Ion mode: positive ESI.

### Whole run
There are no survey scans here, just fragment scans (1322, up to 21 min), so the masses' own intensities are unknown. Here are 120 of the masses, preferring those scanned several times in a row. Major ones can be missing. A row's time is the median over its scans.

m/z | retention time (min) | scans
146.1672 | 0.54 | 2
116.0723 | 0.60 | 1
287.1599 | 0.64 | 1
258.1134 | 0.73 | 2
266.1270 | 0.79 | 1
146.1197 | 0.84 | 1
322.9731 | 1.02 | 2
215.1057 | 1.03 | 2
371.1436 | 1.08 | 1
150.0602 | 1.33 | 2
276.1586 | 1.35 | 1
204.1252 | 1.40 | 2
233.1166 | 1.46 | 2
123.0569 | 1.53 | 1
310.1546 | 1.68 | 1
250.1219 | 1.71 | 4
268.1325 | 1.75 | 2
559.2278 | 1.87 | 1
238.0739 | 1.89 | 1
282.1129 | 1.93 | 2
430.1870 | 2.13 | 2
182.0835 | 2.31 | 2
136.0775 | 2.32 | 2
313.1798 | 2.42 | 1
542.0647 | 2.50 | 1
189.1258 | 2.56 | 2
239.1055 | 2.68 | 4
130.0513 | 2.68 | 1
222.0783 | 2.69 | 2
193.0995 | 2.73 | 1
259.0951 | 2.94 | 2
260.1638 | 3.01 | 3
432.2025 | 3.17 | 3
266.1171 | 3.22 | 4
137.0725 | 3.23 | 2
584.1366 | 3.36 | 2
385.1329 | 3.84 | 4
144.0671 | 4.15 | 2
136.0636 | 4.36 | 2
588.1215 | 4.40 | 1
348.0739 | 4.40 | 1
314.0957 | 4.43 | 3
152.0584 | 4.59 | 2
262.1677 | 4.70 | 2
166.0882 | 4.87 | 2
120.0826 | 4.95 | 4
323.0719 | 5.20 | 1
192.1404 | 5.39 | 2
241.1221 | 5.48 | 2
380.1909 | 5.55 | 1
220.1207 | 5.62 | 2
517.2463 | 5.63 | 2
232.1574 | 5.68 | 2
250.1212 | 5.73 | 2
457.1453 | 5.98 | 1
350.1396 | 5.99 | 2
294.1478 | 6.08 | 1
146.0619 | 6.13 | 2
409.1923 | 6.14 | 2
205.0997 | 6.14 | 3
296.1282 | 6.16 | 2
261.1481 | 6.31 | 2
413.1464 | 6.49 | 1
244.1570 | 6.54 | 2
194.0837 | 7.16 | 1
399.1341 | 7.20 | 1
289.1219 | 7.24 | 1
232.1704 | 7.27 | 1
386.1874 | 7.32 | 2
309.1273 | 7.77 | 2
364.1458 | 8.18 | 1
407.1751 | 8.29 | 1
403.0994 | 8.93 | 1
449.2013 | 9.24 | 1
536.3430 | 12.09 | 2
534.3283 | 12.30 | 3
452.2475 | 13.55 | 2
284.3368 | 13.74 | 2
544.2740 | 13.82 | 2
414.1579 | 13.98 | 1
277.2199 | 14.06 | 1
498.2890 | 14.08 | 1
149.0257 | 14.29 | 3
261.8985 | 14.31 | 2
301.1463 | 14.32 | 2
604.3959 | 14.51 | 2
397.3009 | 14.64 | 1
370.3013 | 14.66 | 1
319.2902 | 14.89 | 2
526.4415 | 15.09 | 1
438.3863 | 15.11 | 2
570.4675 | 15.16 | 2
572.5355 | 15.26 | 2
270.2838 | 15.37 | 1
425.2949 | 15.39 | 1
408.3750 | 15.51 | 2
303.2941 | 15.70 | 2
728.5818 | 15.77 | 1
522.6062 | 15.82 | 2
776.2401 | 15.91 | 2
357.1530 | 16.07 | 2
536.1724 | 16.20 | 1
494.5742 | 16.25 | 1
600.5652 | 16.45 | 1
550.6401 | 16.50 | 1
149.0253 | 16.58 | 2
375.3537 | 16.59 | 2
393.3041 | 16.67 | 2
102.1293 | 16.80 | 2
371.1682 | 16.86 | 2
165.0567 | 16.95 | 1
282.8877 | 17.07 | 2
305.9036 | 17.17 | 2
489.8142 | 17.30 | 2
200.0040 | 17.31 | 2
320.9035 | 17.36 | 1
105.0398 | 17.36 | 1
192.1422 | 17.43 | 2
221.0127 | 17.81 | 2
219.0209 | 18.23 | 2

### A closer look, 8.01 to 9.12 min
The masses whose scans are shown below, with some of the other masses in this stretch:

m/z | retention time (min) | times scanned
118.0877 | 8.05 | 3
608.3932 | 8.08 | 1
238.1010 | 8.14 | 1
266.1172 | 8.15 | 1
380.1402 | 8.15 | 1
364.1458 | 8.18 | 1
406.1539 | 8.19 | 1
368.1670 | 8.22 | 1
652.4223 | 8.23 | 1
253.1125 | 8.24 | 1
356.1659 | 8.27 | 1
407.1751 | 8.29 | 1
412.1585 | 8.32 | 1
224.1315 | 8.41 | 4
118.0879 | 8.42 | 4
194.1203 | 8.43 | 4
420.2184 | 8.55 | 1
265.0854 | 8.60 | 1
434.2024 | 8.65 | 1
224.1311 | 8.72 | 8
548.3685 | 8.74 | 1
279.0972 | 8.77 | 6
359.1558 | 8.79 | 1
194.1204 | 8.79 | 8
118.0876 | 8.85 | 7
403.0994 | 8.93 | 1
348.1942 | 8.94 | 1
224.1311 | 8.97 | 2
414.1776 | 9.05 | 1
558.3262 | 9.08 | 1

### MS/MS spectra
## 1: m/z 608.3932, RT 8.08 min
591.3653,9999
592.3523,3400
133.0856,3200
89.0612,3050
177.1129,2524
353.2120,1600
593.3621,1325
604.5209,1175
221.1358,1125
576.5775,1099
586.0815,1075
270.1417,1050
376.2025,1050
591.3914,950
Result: Ion formula probably C26H58NO14+. (p = 0.69).
Fragment ions:
  m/z 592.3523 C25H54NO14+
  m/z 591.3653 C26H55O14+
  m/z 177.1129 C8H17O4+
  m/z 133.0856 C6H13O3+
  m/z 89.0612 C4H9O2+

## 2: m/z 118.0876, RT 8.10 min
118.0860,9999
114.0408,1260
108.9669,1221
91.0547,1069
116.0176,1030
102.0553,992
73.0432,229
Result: Ion formula probably C5H12NO2+.

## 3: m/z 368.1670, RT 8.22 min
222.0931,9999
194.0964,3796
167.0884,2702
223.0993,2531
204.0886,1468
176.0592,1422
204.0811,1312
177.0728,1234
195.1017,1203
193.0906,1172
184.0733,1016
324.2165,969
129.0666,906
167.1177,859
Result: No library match. Formula candidates: C17H26N3O4S+ 0.15.

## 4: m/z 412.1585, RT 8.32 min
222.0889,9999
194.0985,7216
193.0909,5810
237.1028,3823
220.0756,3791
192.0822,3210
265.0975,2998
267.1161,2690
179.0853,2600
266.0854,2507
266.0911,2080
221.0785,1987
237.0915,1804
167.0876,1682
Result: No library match. Formula candidates: C23H23FNO5+ 0.11.

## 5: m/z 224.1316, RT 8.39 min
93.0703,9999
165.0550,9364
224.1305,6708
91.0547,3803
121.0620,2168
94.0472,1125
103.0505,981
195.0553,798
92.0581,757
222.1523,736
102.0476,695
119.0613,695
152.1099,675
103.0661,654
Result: Ion formula C12H18NO3+; adduct and structure open. (p = 0.90).
Fragment ions:
  m/z 224.1305 C12H18NO3+ (precursor)
  m/z 165.0550 C9H9O3+
  m/z 93.0703 C7H9+
  m/z 91.0547 C7H7+

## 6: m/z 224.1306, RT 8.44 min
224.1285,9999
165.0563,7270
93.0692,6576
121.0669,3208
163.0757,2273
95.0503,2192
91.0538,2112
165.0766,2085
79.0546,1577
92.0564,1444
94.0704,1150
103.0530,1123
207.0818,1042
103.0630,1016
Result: Ion formula probably C12H18NO3+. (p = 0.86).
Fragment ions:
  m/z 224.1285 C12H18NO3+ (precursor)
  m/z 165.0563 C9H9O3+
  m/z 163.0757 C10H11O2+
  m/z 103.0530 C8H7+
  m/z 95.0503 C6H7O+
  m/z 93.0692 C7H9+
  m/z 91.0538 C7H7+
  m/z 79.0546 C6H7+

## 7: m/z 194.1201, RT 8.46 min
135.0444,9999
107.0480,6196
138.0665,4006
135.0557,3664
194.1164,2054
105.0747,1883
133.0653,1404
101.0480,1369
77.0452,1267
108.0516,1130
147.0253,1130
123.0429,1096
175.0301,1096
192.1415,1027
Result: Ion C11H16NO2+, likely [M+H]+ of C11H15NO2; structure open. (p = 0.86).
Fragment ions:
  m/z 194.1164 C11H16NO2+ (precursor)
  m/z 135.0444 C8H7O2+
  m/z 133.0653 C9H9O+
  m/z 123.0429 C7H7O2+
  m/z 107.0480 C7H7O+

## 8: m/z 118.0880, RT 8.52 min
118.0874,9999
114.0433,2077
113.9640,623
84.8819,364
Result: Ion formula probably C5H12NO2+.

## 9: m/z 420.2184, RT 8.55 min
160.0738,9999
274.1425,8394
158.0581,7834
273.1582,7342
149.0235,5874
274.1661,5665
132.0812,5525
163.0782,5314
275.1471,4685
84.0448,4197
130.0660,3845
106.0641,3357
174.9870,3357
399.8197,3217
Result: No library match. Formula candidates: C18H34N3O6S+ 0.17; C21H30N3O6+ 0.08.

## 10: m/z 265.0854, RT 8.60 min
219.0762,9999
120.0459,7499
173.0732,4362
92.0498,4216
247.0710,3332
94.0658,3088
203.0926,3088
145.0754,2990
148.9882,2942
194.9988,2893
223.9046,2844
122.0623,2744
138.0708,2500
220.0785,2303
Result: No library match. No formula scored well. Mass differences fit H2O to 247.0710, CH2O2 to 219.0762. By mass alone: 94.0658 C6H8N+.

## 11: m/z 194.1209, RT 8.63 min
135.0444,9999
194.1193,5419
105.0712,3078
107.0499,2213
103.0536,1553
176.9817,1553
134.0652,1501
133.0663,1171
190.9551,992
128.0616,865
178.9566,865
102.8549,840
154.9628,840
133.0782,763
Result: Ion formula probably C11H16NO2+. (p = 0.86).
Fragment ions:
  m/z 194.1193 C11H16NO2+ (precursor)
  m/z 135.0444 C8H7O2+
  m/z 133.0663 C9H9O+
  m/z 107.0499 C7H7O+
  m/z 105.0712 C8H9+
  m/z 103.0536 C8H7+

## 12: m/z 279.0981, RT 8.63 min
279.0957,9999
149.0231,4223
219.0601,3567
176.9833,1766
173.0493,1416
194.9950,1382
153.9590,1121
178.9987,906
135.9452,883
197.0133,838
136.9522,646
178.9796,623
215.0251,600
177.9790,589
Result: Ion formula probably C18H16OP+. This spectrum alone may not be enough to confirm it. Some main peaks are unassigned, so the spectrum may be mixed.

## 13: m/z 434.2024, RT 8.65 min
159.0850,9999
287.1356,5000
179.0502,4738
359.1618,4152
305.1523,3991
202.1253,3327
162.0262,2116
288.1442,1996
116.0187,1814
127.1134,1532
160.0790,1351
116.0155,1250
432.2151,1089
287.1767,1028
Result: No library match. No formula scored well. Mass differences fit C6H10O4 to 288.1442. By mass alone: 127.1134 C8H15O+.

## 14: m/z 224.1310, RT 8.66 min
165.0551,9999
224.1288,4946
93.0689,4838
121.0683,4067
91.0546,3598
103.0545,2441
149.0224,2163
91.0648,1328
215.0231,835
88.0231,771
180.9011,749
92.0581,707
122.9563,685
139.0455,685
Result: Ion formula C12H18NO3+; adduct and structure open. A better scan would help confirm this. (p = 0.94).
Fragment ions:
  m/z 224.1288 C12H18NO3+ (precursor)
  m/z 165.0551 C9H9O3+
  m/z 103.0545 C8H7+
  m/z 93.0689 C7H9+
  m/z 91.0546 C7H7+

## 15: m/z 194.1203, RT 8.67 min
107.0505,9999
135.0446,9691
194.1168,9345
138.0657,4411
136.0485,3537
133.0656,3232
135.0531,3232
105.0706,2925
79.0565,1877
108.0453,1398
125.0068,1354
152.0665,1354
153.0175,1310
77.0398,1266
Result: Ion C11H16NO2+, likely [M+H]+ of C11H15NO2; structure open. (p = 0.89).
Fragment ions:
  m/z 194.1168 C11H16NO2+ (precursor)
  m/z 135.0446 C8H7O2+
  m/z 133.0656 C9H9O+
  m/z 108.0453 C6H6NO+
  m/z 107.0505 C7H7O+
  m/z 105.0706 C8H9+
  m/z 77.0398 C6H5+

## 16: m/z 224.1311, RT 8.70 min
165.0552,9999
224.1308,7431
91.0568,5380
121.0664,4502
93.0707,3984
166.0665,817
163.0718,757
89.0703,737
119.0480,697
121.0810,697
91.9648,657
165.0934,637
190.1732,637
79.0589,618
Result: Ion formula probably C12H18NO3+. (p = 0.83).
Fragment ions:
  m/z 224.1308 C12H18NO3+ (precursor)
  m/z 165.0552 C9H9O3+
  m/z 121.0664 C8H9O+
  m/z 119.0480 C8H7O+
  m/z 93.0707 C7H9+

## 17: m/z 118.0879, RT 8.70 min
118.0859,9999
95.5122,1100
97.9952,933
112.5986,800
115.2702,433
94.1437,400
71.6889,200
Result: Ion formula probably C5H12NO2+. A better scan would help confirm this.

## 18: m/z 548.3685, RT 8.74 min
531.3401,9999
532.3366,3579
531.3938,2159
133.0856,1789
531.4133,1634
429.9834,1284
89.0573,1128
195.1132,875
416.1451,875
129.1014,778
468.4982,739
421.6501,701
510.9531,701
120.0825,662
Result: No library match. No formula scored well. Mass differences fit NH3 to 531.3401.

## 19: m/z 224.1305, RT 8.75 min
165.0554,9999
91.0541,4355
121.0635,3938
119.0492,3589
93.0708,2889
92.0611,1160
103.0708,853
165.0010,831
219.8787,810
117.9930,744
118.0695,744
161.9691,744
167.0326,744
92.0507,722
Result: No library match. Formula candidates: C12H18NO3+ 0.61. Top candidate: [M+H]+ of C12H17NO3. Assuming C12H18NO3+: fragment formulas: 165.0554 C9H9O3+, 121.0635 C8H9O+, 119.0492 C8H7O+, 93.0708 C7H9+, 92.0507 C6H6N+, 91.0541 C7H7+. Mass differences fit C3H9N to 165.0554.

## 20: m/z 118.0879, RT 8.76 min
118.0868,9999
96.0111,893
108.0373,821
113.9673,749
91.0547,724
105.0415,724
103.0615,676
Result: Ion formula probably C5H12NO2+. A better scan would help confirm this.

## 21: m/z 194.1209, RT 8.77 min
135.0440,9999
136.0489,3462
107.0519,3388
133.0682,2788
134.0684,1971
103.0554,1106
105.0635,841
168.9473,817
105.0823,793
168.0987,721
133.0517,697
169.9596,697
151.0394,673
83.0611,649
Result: Ion formula probably C11H16NO2+.

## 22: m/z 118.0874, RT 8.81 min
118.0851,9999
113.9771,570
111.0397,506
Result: Ion formula probably C5H12NO2+. A better scan would help confirm this.

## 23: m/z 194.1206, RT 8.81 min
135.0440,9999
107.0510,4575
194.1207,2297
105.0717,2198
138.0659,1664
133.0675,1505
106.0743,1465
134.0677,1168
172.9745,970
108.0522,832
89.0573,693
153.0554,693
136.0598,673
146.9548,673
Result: Ion formula probably C11H16NO2+. (p = 0.81).
Fragment ions:
  m/z 135.0440 C8H7O2+
  m/z 107.0510 C7H7O+
  m/z 105.0717 C8H9+

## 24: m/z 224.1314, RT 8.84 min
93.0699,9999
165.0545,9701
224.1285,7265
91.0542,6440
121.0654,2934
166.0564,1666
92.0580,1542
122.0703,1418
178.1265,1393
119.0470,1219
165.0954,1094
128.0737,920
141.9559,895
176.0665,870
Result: Ion formula C12H18NO3+; adduct and structure open. A better scan would help confirm this. (p = 0.94).
Fragment ions:
  m/z 224.1285 C12H18NO3+ (precursor)
  m/z 165.0545 C9H9O3+
  m/z 121.0654 C8H9O+
  m/z 93.0699 C7H9+
  m/z 91.0542 C7H7+

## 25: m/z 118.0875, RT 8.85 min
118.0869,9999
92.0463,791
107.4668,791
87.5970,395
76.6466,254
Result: Ion formula probably C5H12NO2+. A better scan would help confirm this.

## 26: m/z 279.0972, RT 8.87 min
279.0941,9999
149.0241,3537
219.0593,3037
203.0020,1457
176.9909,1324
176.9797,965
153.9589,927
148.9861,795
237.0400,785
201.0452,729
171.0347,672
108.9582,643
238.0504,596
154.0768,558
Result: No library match. No formula scored well.

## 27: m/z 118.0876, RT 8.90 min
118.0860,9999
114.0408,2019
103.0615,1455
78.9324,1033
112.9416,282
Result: Ion formula probably C5H12NO2+.

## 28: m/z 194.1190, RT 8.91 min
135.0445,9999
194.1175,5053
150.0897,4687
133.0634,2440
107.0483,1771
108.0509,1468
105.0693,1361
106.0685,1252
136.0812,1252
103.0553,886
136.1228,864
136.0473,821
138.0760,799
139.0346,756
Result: Ion C11H16NO2+, likely [M+H]+ of C11H15NO2; structure open. (p = 0.71).
Fragment ions:
  m/z 194.1175 C11H16NO2+ (precursor)
  m/z 150.0897 C9H12NO+
  m/z 135.0445 C8H7O2+
  m/z 133.0634 C9H9O+
  m/z 107.0483 C7H7O+
  m/z 105.0693 C8H9+
  m/z 103.0553 C8H7+

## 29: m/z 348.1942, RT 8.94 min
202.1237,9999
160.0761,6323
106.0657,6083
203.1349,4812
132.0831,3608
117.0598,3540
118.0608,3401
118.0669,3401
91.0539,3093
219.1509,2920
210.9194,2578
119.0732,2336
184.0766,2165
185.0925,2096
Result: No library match. No formula scored well. Mass differences fit C5H7NO3 to 219.1509.

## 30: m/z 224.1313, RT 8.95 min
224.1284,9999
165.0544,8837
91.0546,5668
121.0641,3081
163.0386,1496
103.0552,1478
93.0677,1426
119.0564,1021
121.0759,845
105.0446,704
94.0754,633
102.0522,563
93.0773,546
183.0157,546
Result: Ion formula probably C12H18NO3+. (p = 0.85).
Fragment ions:
  m/z 224.1284 C12H18NO3+ (precursor)
  m/z 165.0544 C9H9O3+
  m/z 121.0641 C8H9O+
  m/z 103.0552 C8H7+
  m/z 91.0546 C7H7+

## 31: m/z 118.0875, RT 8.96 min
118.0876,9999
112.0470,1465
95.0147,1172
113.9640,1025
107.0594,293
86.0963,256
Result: Ion formula probably C5H12NO2+.

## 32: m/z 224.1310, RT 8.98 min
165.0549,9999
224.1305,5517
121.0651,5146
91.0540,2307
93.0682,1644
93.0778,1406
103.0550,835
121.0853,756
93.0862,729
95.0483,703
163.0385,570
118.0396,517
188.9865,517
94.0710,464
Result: Ion formula probably C12H18NO3+. (p = 0.87).
Fragment ions:
  m/z 224.1305 C12H18NO3+ (precursor)
  m/z 165.0549 C9H9O3+
  m/z 121.0853 C5H13O3+
  m/z 121.0651 C8H9O+
  m/z 103.0550 C8H7+
  m/z 95.0483 C6H7O+
  m/z 93.0682 C7H9+
  m/z 91.0540 C7H7+

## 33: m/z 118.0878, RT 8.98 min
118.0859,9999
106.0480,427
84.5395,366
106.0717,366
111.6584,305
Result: Ion formula probably C5H12NO2+. A better scan would help confirm this.

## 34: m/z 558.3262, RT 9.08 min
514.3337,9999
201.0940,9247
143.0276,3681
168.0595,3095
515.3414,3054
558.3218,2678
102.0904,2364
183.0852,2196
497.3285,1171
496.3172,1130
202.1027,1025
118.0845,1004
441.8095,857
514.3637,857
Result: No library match. No formula scored well. Mass differences fit CO2 to 514.3337. By mass alone: 118.0845 C5H12NO2+.

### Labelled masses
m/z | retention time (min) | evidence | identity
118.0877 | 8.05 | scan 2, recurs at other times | tentatively C5H12NO2+ (perhaps background, or a peak's tail)
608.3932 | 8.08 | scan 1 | tentatively C26H58NO14+, in a PEG-type series, so probably a contaminant
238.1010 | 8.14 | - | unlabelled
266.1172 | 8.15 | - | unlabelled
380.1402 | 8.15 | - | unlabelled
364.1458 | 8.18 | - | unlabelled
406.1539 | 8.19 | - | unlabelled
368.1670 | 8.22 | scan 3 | unlabelled
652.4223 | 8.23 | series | likely an ethoxylated polymer, one of a series 44.026 Da apart in neutral mass
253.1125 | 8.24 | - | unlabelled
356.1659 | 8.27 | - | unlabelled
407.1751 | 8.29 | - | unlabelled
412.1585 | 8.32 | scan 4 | unlabelled
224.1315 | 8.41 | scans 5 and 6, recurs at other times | C12H18NO3+ (perhaps background, or a peak's tail)
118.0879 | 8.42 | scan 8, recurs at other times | tentatively C5H12NO2+ (perhaps background, or a peak's tail)
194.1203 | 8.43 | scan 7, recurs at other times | probably C11H15NO2 [M+H]+ (perhaps background, or a peak's tail)
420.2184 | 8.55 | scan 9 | unlabelled
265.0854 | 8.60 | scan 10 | unlabelled
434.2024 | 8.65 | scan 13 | unlabelled
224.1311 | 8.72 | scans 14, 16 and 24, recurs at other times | probably C12H18NO3+ (perhaps background, or a peak's tail)
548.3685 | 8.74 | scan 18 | unlabelled
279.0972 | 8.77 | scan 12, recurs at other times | tentatively C18H16OP+ (the spectrum may be mixed) (perhaps background, or a peak's tail)
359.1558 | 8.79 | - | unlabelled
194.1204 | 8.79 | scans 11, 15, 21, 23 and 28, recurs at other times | probably C11H15NO2 [M+H]+ (perhaps background, or a peak's tail)
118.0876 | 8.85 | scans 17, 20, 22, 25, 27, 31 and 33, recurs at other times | tentatively C5H12NO2+ (perhaps background, or a peak's tail)
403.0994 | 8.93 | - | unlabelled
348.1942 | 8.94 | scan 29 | unlabelled
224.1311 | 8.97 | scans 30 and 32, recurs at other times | tentatively C12H18NO3+ (perhaps background, or a peak's tail)
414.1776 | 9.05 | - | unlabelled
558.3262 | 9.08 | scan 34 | unlabelled